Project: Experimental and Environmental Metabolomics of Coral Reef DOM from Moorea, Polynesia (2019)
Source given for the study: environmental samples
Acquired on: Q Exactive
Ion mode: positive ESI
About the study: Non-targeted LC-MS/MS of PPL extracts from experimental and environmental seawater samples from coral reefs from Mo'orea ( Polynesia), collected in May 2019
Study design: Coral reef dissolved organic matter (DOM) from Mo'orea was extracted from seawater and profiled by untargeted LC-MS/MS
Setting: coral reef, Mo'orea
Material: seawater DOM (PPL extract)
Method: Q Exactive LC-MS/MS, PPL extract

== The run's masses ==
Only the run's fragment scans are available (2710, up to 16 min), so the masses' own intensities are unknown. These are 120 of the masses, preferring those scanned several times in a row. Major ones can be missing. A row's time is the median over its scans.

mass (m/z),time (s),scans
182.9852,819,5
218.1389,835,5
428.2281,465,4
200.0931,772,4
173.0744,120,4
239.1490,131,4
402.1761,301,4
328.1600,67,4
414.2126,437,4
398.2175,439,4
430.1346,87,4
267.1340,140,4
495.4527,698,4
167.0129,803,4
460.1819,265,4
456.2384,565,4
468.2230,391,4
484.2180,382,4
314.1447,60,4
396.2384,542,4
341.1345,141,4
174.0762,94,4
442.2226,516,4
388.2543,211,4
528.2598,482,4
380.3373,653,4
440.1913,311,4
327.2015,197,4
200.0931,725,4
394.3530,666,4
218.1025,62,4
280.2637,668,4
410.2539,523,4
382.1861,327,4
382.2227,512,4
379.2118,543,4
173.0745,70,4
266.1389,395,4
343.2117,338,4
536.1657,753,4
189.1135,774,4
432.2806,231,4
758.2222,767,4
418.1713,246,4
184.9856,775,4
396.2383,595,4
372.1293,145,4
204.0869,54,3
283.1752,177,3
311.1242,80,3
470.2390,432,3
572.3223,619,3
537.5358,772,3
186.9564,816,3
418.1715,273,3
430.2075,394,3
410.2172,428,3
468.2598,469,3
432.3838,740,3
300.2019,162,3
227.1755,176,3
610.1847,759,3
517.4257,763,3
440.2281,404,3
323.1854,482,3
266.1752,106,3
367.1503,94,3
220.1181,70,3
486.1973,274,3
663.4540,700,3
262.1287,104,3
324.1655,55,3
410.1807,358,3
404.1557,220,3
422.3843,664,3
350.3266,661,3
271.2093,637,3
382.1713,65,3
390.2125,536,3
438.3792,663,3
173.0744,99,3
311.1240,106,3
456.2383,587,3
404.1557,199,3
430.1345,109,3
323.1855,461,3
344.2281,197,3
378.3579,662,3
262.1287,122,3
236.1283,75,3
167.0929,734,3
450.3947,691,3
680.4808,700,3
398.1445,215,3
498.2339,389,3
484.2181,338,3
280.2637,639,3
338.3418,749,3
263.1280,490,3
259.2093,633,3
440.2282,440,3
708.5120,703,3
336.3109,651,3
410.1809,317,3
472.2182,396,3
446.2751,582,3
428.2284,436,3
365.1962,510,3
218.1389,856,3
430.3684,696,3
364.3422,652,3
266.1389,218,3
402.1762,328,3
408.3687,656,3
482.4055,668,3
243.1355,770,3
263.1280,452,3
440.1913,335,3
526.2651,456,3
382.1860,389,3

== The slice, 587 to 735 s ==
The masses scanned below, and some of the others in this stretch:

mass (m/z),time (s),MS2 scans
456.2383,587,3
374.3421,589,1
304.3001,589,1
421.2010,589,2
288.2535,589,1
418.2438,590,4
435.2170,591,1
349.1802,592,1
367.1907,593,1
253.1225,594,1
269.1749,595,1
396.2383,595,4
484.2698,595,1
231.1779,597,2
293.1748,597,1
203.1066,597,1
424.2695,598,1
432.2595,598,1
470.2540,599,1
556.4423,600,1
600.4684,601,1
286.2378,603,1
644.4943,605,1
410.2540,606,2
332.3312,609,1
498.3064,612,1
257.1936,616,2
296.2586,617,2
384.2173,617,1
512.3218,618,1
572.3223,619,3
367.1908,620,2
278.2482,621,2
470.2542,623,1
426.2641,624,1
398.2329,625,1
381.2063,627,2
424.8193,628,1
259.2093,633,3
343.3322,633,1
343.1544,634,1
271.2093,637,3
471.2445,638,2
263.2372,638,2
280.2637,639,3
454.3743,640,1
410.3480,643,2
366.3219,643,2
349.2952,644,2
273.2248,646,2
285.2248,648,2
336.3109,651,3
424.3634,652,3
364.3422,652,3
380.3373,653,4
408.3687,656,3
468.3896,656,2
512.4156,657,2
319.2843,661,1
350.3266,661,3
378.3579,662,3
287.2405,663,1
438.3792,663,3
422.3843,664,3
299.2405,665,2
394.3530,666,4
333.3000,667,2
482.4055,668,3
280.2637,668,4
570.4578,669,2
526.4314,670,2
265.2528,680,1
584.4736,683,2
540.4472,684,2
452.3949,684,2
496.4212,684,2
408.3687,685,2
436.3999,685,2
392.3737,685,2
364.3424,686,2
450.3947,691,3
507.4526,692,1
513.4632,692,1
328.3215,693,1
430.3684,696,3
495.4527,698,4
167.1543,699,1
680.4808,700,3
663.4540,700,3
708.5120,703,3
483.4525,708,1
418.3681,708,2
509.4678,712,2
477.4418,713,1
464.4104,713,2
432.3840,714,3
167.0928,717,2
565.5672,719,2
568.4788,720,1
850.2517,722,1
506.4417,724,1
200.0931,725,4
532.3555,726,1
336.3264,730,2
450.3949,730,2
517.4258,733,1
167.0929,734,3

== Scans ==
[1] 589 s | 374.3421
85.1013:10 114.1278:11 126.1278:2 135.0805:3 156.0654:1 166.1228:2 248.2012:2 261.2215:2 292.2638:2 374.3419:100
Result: Ion C25H44NO+, likely [M+H]+ of C25H43NO; structure open. Confidence 0.94. Class: Benzene and substituted derivatives.
Fragment ions: 85.1013: C6H13+; 114.1278: C7H16N+; 126.1278: C8H16N+; 135.0805: C9H11O+; 166.1228: C10H16NO+; 248.2012: C16H26NO+; 261.2215: C18H29O+; 292.2638: C19H34NO+ loss of C6H10; 374.3419: C25H44NO+ (precursor)

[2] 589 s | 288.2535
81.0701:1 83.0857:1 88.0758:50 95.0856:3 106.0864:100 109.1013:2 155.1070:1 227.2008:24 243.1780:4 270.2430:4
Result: [M+H]+ of C16H33NO3: Lauryl diethanolamide, CCCCCCCCCCCC(=O)N(CCO)CCO, or an isomer much like it. Confidence 0.99. Class: Fatty Acyls.
Fragment ions: 88.0758: C4H10NO+; 106.0864: C4H12NO2+; 227.2008: C14H27O2+ loss of C2H7NO
Structure candidates for C16H33NO3 [M+H]+, most likely first: Lauryl diethanolamide, CCCCCCCCCCCC(=O)N(CCO)CCO (0.10); not listed (0.90)

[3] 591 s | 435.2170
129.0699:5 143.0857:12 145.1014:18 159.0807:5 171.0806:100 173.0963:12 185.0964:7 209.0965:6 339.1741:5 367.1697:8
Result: Ion formula C27H31O5+; adduct and structure open. Confidence 0.99.
Fragment ions: 129.0699: C10H9+; 143.0857: C11H11+; 145.1014: C11H13+; 159.0807: C11H11O+; 171.0806: C12H11O+; 173.0963: C12H13O+; 185.0964: C13H13O+; 209.0965: C15H13O+; 339.1741: C25H23O+; 367.1697: C26H23O2+

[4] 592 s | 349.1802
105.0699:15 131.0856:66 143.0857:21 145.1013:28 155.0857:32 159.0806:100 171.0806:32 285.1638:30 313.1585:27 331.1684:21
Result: Ion formula C23H25O3+; adduct and structure open. Confidence 1.00.
Fragment ions: 105.0699: C8H9+; 131.0856: C10H11+; 143.0857: C11H11+; 145.1013: C11H13+; 155.0857: C12H11+; 159.0806: C11H11O+; 171.0806: C12H11O+; 285.1638: C22H21+ loss of CH2O2 + H2O; 313.1585: C23H21O+ loss of 2 H2O

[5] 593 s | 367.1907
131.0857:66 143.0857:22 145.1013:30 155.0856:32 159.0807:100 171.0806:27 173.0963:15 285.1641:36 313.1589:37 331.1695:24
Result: Ion formula C23H27O4+; adduct and structure open. Confidence 0.99.
Fragment ions: 131.0857: C10H11+; 143.0857: C11H11+; 145.1013: C11H13+; 155.0856: C12H11+; 159.0807: C11H11O+; 171.0806: C12H11O+; 173.0963: C12H13O+; 285.1641: C22H21+; 313.1589: C23H21O+ loss of 3 H2O; 331.1695: C23H23O2+ loss of 2 H2O

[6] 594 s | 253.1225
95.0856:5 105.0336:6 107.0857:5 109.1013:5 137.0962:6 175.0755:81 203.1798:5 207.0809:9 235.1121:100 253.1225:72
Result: Ion C17H17O2+, likely [M+H]+ of C17H16O2; structure open. Confidence 0.95.
Fragment ions: 95.0856: C7H11+; 105.0336: C7H5O+; 107.0857: C8H11+; 137.0962: C9H13O+; 175.0755: C11H11O2+ loss of C6H6; 207.0809: C15H11O+ loss of C2H6O; 235.1121: C17H15O+ loss of H2O; 253.1225: C17H17O2+ (precursor)

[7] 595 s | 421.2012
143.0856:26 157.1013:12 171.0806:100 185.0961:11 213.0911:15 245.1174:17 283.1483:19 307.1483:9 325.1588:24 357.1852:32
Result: Ion formula C26H29O5+; adduct and structure open. Confidence 0.99.
Fragment ions: 143.0856: C11H11+; 157.1013: C12H13+; 171.0806: C12H11O+; 185.0961: C13H13O+; 213.0911: C14H13O2+; 245.1174: C15H17O3+; 283.1483: C22H19+; 307.1483: C24H19+; 325.1588: C24H21O+; 357.1852: C25H25O2+ loss of CH2O2 + H2O

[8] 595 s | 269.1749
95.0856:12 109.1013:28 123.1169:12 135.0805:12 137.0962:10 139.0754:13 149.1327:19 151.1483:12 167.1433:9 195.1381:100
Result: Ion C15H25O4+, likely [M+H]+ of C15H24O4; structure open. Confidence 0.91.
Fragment ions: 95.0856: C7H11+; 109.1013: C8H13+; 123.1169: C9H15+; 135.0805: C9H11O+; 137.0962: C9H13O+; 139.0754: C8H11O2+; 149.1327: C11H17+; 151.1483: C11H19+; 167.1433: C11H19O+; 195.1381: C12H19O2+ loss of C3H6O2

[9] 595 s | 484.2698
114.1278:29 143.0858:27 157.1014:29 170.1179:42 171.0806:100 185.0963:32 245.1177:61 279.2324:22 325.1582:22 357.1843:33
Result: Ion formula C28H38NO6+; adduct and structure open. Confidence 0.97.
Fragment ions: 143.0858: C11H11+; 157.1014: C12H13+; 170.1179: C9H16NO2+; 171.0806: C12H11O+; 185.0963: C13H13O+; 245.1177: C15H17O3+; 279.2324: C18H31O2+; 357.1843: C25H25O2+

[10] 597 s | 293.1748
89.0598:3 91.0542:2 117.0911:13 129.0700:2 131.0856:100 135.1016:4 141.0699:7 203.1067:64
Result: Ion C17H25O4+, likely [M+H]+ of C17H24O4; structure open. Confidence 0.95.
Fragment ions: 117.0911: C6H13O2+; 131.0856: C10H11+; 141.0699: C11H9+; 203.1067: C13H15O2+ loss of C4H10O2

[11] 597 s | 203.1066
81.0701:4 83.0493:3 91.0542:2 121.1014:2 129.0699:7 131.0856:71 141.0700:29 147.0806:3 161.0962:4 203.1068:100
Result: Ion formula C13H15O2+; adduct and structure open. Confidence 0.99.
Fragment ions: 81.0701: C6H9+; 83.0493: C5H7O+; 129.0699: C10H9+ loss of C3H6O2; 131.0856: C10H11+ loss of C3H4O2; 141.0700: C11H9+ loss of C2H6O2; 161.0962: C11H13O+ loss of C2H2O; 203.1068: C13H15O2+ (precursor)

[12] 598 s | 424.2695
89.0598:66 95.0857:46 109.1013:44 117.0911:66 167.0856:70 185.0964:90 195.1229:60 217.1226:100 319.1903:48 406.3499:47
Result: Ion formula C23H38NO6+; adduct and structure open. Confidence 0.98.
Fragment ions: 95.0857: C7H11+; 109.1013: C8H13+; 117.0911: C6H13O2+; 167.0856: C13H11+; 185.0964: C13H13O+; 195.1229: C8H19O5+; 217.1226: C14H17O2+; 319.1903: C19H27O4+

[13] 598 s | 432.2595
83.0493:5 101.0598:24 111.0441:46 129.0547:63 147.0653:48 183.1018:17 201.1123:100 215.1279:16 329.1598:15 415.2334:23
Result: Ion C21H38NO8+, likely [M+NH4]+ of C21H34O8; structure open. Confidence 0.99.
Fragment ions: 83.0493: C5H7O+; 101.0598: C5H9O2+; 111.0441: C6H7O2+; 129.0547: C6H9O3+; 147.0653: C6H11O4+; 183.1018: C10H15O3+; 201.1123: C10H17O4+; 215.1279: C11H19O4+; 329.1598: C16H25O7+; 415.2334: C21H35O8+ loss of NH3

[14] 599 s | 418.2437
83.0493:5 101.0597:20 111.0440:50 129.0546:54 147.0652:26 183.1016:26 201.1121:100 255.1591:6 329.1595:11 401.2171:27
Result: C20H32O8, [M+NH4]+: (AA-BD)2 cylic or an isomer (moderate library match). O=C1CCCCC(=O)OCCCCOC(=O)CCCCC(=O)OCCCCO1.
Fragment ions: 83.0493: C5H7O+; 101.0597: C5H9O2+; 111.0440: C6H7O2+; 129.0546: C6H9O3+; 147.0652: C6H11O4+; 183.1016: C10H15O3+; 201.1121: C10H17O4+; 255.1591: C14H23O4+; 401.2171: C20H33O8+ loss of NH3

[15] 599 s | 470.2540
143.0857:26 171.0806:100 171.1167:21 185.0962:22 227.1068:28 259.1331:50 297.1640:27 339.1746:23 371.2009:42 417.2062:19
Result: Ion C27H36NO6+, likely [M+NH4]+ of C27H32O6; structure open. Confidence 0.99.
Fragment ions: 143.0857: C11H11+; 171.0806: C12H11O+; 171.1167: C13H15+; 185.0962: C13H13O+; 227.1068: C15H15O2+; 259.1331: C16H19O3+; 339.1746: C25H23O+; 371.2009: C26H27O2+; 417.2062: C27H29O4+ loss of 2 H2O + NH3

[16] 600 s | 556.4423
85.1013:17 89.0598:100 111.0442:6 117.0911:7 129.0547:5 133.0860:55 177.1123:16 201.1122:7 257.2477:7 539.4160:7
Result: Ion formula C28H62NO9+; adduct and structure open. Confidence 1.00. Class: Organooxygen compounds.
Fragment ions: 85.1013: C6H13+; 89.0598: C4H9O2+; 111.0442: C6H7O2+; 117.0911: C6H13O2+; 129.0547: C6H9O3+; 133.0860: C6H13O3+; 177.1123: C8H17O4+; 201.1122: C10H17O4+; 257.2477: C16H33O2+; 539.4160: C28H59O9+ loss of NH3

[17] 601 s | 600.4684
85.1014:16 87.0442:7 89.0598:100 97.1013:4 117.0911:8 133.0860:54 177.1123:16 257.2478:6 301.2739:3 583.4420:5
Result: [M+NH4]+ of C30H62O10; a weak lead is CCCCCCCCCCOCC(C)OCC(C)OCCOCCOCCOCCOCCOCCOCCO or something close to it. Confidence 0.50. Class: Organooxygen compounds.
Fragment ions: 85.1014: C6H13+; 87.0442: C4H7O2+; 89.0598: C4H9O2+; 97.1013: C7H13+; 117.0911: C6H13O2+; 133.0860: C6H13O3+; 177.1123: C8H17O4+; 257.2478: C16H33O2+; 583.4420: C30H63O10+ loss of NH3

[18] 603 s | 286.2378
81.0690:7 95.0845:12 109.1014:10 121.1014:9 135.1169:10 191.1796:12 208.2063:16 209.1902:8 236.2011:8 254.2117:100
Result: Ion C16H32NO3+, likely [M+H]+ of C16H31NO3; structure open. Confidence 0.99.
Fragment ions: 81.0690: C6H9+; 109.1014: C8H13+; 121.1014: C9H13+; 135.1169: C10H15+; 191.1796: C14H23+; 208.2063: C14H26N+ loss of C2H6O3; 209.1902: C14H25O+ loss of C2H7NO2; 236.2011: C15H26NO+; 254.2117: C15H28NO2+ loss of CH4O

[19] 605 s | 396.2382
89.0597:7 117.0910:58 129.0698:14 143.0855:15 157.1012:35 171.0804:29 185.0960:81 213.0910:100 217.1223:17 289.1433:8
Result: Ion formula C21H34NO6+; adduct and structure open. Confidence 0.98.
Fragment ions: 117.0910: C6H13O2+; 129.0698: C10H9+; 143.0855: C11H11+; 157.1012: C12H13+; 171.0804: C12H11O+; 185.0960: C13H13O+; 213.0910: C14H13O2+; 217.1223: C14H17O2+

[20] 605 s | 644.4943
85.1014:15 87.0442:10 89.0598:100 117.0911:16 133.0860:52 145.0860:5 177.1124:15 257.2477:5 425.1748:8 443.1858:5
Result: Ion formula C32H70NO11+; adduct and structure open. Confidence 0.99. Class: Organooxygen compounds.
Fragment ions: 85.1014: C6H13+; 87.0442: C4H7O2+; 89.0598: C4H9O2+; 117.0911: C6H13O2+; 133.0860: C6H13O3+; 145.0860: C7H13O3+; 177.1124: C8H17O4+; 257.2477: C16H33O2+

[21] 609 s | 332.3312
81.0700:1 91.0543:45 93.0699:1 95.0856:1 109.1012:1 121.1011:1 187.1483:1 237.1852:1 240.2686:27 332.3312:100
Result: Ion formula C23H42N+; adduct and structure open. Confidence 1.00. Class: Benzene and substituted derivatives.
Fragment ions: 91.0543: C7H7+; 240.2686: C16H34N+ loss of C7H8; 332.3312: C23H42N+ (precursor)

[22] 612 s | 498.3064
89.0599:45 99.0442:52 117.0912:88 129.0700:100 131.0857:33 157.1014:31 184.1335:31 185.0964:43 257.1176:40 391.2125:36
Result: Ion formula C26H44NO8+; adduct and structure open. Confidence 0.98.
Fragment ions: 89.0599: C4H9O2+; 99.0442: C5H7O2+; 117.0912: C6H13O2+; 129.0700: C10H9+; 131.0857: C10H11+; 157.1014: C12H13+; 184.1335: C10H18NO2+; 185.0964: C13H13O+; 257.1176: C16H17O3+

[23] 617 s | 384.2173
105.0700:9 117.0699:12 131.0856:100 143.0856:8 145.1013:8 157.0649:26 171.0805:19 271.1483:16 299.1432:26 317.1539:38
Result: Ion formula C23H30NO4+; adduct and structure open. Confidence 1.00.
Fragment ions: 105.0700: C8H9+; 117.0699: C9H9+; 131.0856: C10H11+; 143.0856: C11H11+; 145.1013: C11H13+; 157.0649: C11H9O+; 171.0805: C12H11O+; 271.1483: C21H19+; 299.1432: C22H19O+; 317.1539: C22H21O2+

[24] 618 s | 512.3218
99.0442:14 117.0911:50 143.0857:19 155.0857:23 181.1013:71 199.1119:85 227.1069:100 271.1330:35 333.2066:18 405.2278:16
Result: Ion formula probably C27H46NO8+. Confidence 0.56.
Fragment ions: 99.0442: C5H7O2+; 117.0911: C6H13O2+; 143.0857: C11H11+; 155.0857: C12H11+; 181.1013: C14H13+; 199.1119: C14H15O+; 227.1069: C15H15O2+; 271.1330: C17H19O3+; 333.2066: C20H29O4+

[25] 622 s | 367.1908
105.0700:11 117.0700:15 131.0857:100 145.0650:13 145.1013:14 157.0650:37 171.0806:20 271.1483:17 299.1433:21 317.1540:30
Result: Ion formula C23H27O4+; adduct and structure open. Confidence 1.00.
Fragment ions: 105.0700: C8H9+; 117.0700: C9H9+; 131.0857: C10H11+; 145.0650: C10H9O+; 145.1013: C11H13+; 157.0650: C11H9O+; 171.0806: C12H11O+; 271.1483: C21H19+; 299.1433: C22H19O+; 317.1540: C22H21O2+

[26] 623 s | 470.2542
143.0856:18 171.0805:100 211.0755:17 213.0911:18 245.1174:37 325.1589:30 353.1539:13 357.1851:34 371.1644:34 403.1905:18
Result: Ion C27H36NO6+, likely [M+NH4]+ of C27H32O6; structure open. Confidence 0.96.
Fragment ions: 143.0856: C11H11+; 171.0805: C12H11O+; 211.0755: C14H11O2+; 213.0911: C14H13O2+; 245.1174: C15H17O3+; 325.1589: C24H21O+; 353.1539: C25H21O2+; 357.1851: C25H25O2+; 371.1644: C25H23O3+; 403.1905: C26H27O4+

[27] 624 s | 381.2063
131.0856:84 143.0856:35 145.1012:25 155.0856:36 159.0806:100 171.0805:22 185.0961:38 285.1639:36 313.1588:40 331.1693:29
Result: Ion formula C24H29O4+; adduct and structure open. Confidence 1.00.
Fragment ions: 131.0856: C10H11+; 143.0856: C11H11+; 145.1012: C11H13+; 155.0856: C12H11+; 159.0806: C11H11O+; 171.0805: C12H11O+; 185.0961: C13H13O+; 285.1639: C22H21+; 313.1588: C23H21O+; 331.1693: C23H23O2+

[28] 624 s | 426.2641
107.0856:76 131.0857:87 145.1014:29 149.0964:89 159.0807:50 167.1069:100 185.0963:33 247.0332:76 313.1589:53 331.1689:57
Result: Ion formula C26H36NO4+; adduct and structure open. Confidence 0.99.
Fragment ions: 107.0856: C8H11+; 131.0857: C10H11+; 145.1014: C11H13+; 149.0964: C10H13O+; 159.0807: C11H11O+; 167.1069: C10H15O2+; 185.0963: C13H13O+; 313.1589: C23H21O+; 331.1689: C23H23O2+

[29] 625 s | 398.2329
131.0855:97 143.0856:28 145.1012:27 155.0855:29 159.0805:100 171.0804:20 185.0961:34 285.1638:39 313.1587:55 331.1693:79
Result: Ion formula C24H32NO4+; adduct and structure open. Confidence 1.00.
Fragment ions: 131.0855: C10H11+; 143.0856: C11H11+; 145.1012: C11H13+; 155.0855: C12H11+; 159.0805: C11H11O+; 171.0804: C12H11O+; 185.0961: C13H13O+; 285.1638: C22H21+; 313.1587: C23H21O+; 331.1693: C23H23O2+

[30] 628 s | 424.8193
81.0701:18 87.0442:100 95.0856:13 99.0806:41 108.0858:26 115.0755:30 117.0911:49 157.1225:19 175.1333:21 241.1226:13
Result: Low-mass fragments fit 157.1225 C9H17O2+, 117.0911 C6H13O2+, 115.0755 C6H11O2+, 99.0806 C6H11O+, 95.0856 C7H11+, 87.0442 C4H7O2+, 81.0701 C6H9+.

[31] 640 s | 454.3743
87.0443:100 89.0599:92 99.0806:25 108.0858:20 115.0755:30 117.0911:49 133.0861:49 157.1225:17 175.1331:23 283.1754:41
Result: Ion C23H52NO7+, likely [M+NH4]+ of C23H48O7; structure open. Confidence 0.99.
Fragment ions: 87.0443: C4H7O2+; 89.0599: C4H9O2+; 99.0806: C6H11O+; 115.0755: C6H11O2+; 117.0911: C6H13O2+; 133.0861: C6H13O3+; 157.1225: C9H17O2+; 175.1331: C9H19O3+; 283.1754: C12H27O7+

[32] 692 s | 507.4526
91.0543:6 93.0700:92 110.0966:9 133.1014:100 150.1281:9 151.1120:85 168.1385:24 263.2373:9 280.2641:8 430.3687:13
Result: Ion formula C31H59N2O3+; adduct and structure open. This ion alone may not settle the call. Confidence 0.91.
Fragment ions: 91.0543: C7H7+; 93.0700: C7H9+; 110.0966: C7H12N+; 133.1014: C10H13+; 150.1281: C10H16N+; 151.1120: C10H15O+; 168.1385: C10H18NO+; 263.2373: C18H31O+; 280.2641: C18H34NO+; 430.3687: C28H48NO2+

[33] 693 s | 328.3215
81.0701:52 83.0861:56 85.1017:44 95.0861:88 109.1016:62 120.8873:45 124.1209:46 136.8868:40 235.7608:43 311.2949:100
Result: Ion formula C20H42NO2+; adduct and structure open. Confidence 0.99.
Fragment ions: 81.0701: C6H9+; 83.0861: C6H11+; 85.1017: C6H13+; 95.0861: C7H11+; 109.1016: C8H13+; 311.2949: C20H39O2+ loss of NH3

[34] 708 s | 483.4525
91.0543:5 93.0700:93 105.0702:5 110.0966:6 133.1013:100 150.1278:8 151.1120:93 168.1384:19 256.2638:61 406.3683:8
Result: Ion formula C29H59N2O3+; adduct and structure open. This ion alone may not settle the call. Confidence 0.90.
Fragment ions: 91.0543: C7H7+; 93.0700: C7H9+; 105.0702: C8H9+; 110.0966: C7H12N+; 133.1013: C10H13+; 150.1278: C10H16N+; 151.1120: C10H15O+; 168.1384: C10H18NO+; 256.2638: C16H34NO+; 406.3683: C26H48NO2+

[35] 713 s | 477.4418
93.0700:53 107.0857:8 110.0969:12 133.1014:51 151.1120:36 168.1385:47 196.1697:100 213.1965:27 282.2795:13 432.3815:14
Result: Ion formula C30H57N2O2+; adduct and structure open. Confidence 0.96.
Fragment ions: 93.0700: C7H9+; 107.0857: C8H11+; 110.0969: C7H12N+; 133.1014: C10H13+; 151.1120: C10H15O+; 168.1385: C10H18NO+; 196.1697: C12H22NO+; 213.1965: C12H25N2O+; 282.2795: C18H36NO+

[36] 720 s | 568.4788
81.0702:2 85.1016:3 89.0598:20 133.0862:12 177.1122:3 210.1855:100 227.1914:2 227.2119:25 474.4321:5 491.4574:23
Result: Ion formula C30H66NO8+; adduct and structure open. Confidence 1.00. Class: Organooxygen compounds.
Fragment ions: 210.1855: C13H24NO+

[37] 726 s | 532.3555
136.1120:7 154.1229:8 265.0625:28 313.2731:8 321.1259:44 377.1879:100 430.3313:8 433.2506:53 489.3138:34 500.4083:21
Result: Formula candidates: C31H51NO4P+, score 0.26. Low-mass fragments fit 154.1229 C9H16NO+, 136.1120 C9H14N+.

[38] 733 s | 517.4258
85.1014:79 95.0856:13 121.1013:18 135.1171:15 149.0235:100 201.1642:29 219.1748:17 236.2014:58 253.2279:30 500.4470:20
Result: Ion formula C33H57O4+; adduct and structure open. This ion alone may not settle the call. Confidence 0.91.
Fragment ions: 85.1014: C6H13+; 95.0856: C7H11+; 121.1013: C9H13+; 135.1171: C10H15+; 149.0235: C8H5O3+; 201.1642: C15H21+; 219.1748: C15H23O+

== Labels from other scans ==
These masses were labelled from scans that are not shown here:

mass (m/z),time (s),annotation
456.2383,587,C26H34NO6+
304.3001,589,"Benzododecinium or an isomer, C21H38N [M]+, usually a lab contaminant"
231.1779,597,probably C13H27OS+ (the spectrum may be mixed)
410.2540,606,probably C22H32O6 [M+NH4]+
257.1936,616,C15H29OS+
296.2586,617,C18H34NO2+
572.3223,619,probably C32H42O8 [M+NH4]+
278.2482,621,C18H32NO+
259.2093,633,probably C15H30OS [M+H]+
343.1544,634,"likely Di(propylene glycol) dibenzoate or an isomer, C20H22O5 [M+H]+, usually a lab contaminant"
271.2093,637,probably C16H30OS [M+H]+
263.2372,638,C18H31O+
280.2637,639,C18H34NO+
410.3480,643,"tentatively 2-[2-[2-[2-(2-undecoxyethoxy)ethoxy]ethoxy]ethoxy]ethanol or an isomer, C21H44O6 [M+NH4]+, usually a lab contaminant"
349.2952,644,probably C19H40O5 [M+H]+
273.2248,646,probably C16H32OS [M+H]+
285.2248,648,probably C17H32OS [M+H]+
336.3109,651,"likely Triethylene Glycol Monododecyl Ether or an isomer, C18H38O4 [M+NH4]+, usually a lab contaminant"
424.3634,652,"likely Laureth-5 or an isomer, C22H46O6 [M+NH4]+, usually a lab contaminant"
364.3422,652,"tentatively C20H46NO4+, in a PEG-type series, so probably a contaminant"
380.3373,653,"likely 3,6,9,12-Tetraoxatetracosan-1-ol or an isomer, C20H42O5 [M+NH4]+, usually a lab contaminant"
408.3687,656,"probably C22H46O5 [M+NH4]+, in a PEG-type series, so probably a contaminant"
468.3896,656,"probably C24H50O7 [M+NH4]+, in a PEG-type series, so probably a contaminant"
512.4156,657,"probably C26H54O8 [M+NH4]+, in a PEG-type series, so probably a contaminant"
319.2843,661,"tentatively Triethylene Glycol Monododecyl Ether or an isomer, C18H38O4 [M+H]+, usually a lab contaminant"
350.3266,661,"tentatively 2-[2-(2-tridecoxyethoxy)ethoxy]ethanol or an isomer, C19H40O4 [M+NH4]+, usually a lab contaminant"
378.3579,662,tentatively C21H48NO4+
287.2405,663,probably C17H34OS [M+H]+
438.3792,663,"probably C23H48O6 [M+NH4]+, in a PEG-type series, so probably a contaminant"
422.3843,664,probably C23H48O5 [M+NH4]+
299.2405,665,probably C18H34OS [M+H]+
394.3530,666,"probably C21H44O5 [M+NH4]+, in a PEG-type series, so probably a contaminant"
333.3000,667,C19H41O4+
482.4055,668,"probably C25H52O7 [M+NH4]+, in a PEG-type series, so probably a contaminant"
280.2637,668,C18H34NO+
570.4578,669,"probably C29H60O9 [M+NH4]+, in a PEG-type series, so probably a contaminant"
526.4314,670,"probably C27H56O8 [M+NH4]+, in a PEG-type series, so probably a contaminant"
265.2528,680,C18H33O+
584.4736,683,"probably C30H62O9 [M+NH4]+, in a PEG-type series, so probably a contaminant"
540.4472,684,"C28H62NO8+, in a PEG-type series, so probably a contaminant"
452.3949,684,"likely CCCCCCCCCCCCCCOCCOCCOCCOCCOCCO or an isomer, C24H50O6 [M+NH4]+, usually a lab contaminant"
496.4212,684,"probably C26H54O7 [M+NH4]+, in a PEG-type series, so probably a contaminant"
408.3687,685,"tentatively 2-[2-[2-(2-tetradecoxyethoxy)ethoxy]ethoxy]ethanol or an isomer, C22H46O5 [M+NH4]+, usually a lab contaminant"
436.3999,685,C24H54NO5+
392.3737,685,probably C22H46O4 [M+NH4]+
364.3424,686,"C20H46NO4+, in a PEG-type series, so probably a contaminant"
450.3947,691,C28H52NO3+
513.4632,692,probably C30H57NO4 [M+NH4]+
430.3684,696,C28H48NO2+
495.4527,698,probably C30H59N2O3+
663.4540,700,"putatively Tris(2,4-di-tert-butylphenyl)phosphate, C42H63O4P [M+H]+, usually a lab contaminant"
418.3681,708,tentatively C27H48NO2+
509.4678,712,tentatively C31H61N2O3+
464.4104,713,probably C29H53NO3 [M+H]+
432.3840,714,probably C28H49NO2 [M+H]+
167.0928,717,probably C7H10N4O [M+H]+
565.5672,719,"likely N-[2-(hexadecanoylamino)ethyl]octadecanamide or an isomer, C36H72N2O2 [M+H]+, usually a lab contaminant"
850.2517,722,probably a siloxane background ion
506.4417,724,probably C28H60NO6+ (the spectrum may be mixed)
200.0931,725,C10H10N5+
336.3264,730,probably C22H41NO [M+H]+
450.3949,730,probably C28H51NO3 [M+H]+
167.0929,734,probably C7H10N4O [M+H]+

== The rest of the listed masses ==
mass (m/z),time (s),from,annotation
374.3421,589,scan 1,probably C25H43NO [M+H]+
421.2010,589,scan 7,C26H29O5+
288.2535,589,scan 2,"Lauryl diethanolamide or an isomer, C16H33NO3 [M+H]+, usually a lab contaminant"
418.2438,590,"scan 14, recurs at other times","tentatively (AA-BD)2 cylic or an isomer, C20H32O8 [M+NH4]+, usually a lab contaminant (perhaps background, or a peak's tail)"
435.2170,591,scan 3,C27H31O5+
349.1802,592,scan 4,C23H25O3+
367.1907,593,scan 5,C23H27O4+
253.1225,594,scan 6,probably C17H16O2 [M+H]+
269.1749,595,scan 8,probably C15H24O4 [M+H]+
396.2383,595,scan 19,C21H34NO6+
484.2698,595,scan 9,C28H38NO6+
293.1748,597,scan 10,probably C17H24O4 [M+H]+
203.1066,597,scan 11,C13H15O2+
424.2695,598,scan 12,C23H38NO6+
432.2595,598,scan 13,probably C21H34O8 [M+NH4]+
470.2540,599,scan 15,probably C27H32O6 [M+NH4]+
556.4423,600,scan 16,"C28H62NO9+, in a PEG-type series, so probably a contaminant"
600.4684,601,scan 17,"tentatively CCCCCCCCCCOCC(C)OCC(C)OCCOCCOCCOCCOCCOCCOCCO or an isomer, C30H62O10 [M+NH4]+, usually a lab contaminant"
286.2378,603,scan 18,probably C16H31NO3 [M+H]+
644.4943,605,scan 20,"C32H70NO11+, in a PEG-type series, so probably a contaminant"
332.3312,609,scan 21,C23H42N+
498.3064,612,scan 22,C26H44NO8+
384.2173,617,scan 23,C23H30NO4+
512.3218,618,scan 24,tentatively C27H46NO8+
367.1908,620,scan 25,C23H27O4+
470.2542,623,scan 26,probably C27H32O6 [M+NH4]+
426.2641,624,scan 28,C26H36NO4+
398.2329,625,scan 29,C24H32NO4+
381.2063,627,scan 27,C24H29O4+
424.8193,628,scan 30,unlabelled
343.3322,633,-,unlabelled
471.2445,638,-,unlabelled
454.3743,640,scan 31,"probably C23H48O7 [M+NH4]+, in a PEG-type series, so probably a contaminant"
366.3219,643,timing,probably [M+NH4]+ of the molecule that gives 349.2952 (C19H40O5)
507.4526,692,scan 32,probably C31H59N2O3+
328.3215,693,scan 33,C20H42NO2+
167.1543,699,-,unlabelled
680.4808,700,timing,"probably [M+NH4]+ of the molecule that gives 663.4540 (putatively Tris(2,4-di-tert-butylphenyl)phosphate), usually a lab contaminant"
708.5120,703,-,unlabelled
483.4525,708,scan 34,probably C29H59N2O3+
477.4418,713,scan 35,C30H57N2O2+
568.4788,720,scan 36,C30H66NO8+
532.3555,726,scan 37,unlabelled
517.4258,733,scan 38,probably C33H57O4+

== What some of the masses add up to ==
- At 644 s, 2 masses probably come from one molecule, C19H40O5: 349.2952 [M+H]+ and 366.3219 [M+NH4]+.
- At 700 s, 2 masses probably come from one molecule, putatively Tris(2,4-di-tert-butylphenyl)phosphate (C42H63O4P), usually a lab contaminant: 663.4540 [M+H]+ and 680.4808 [M+NH4]+.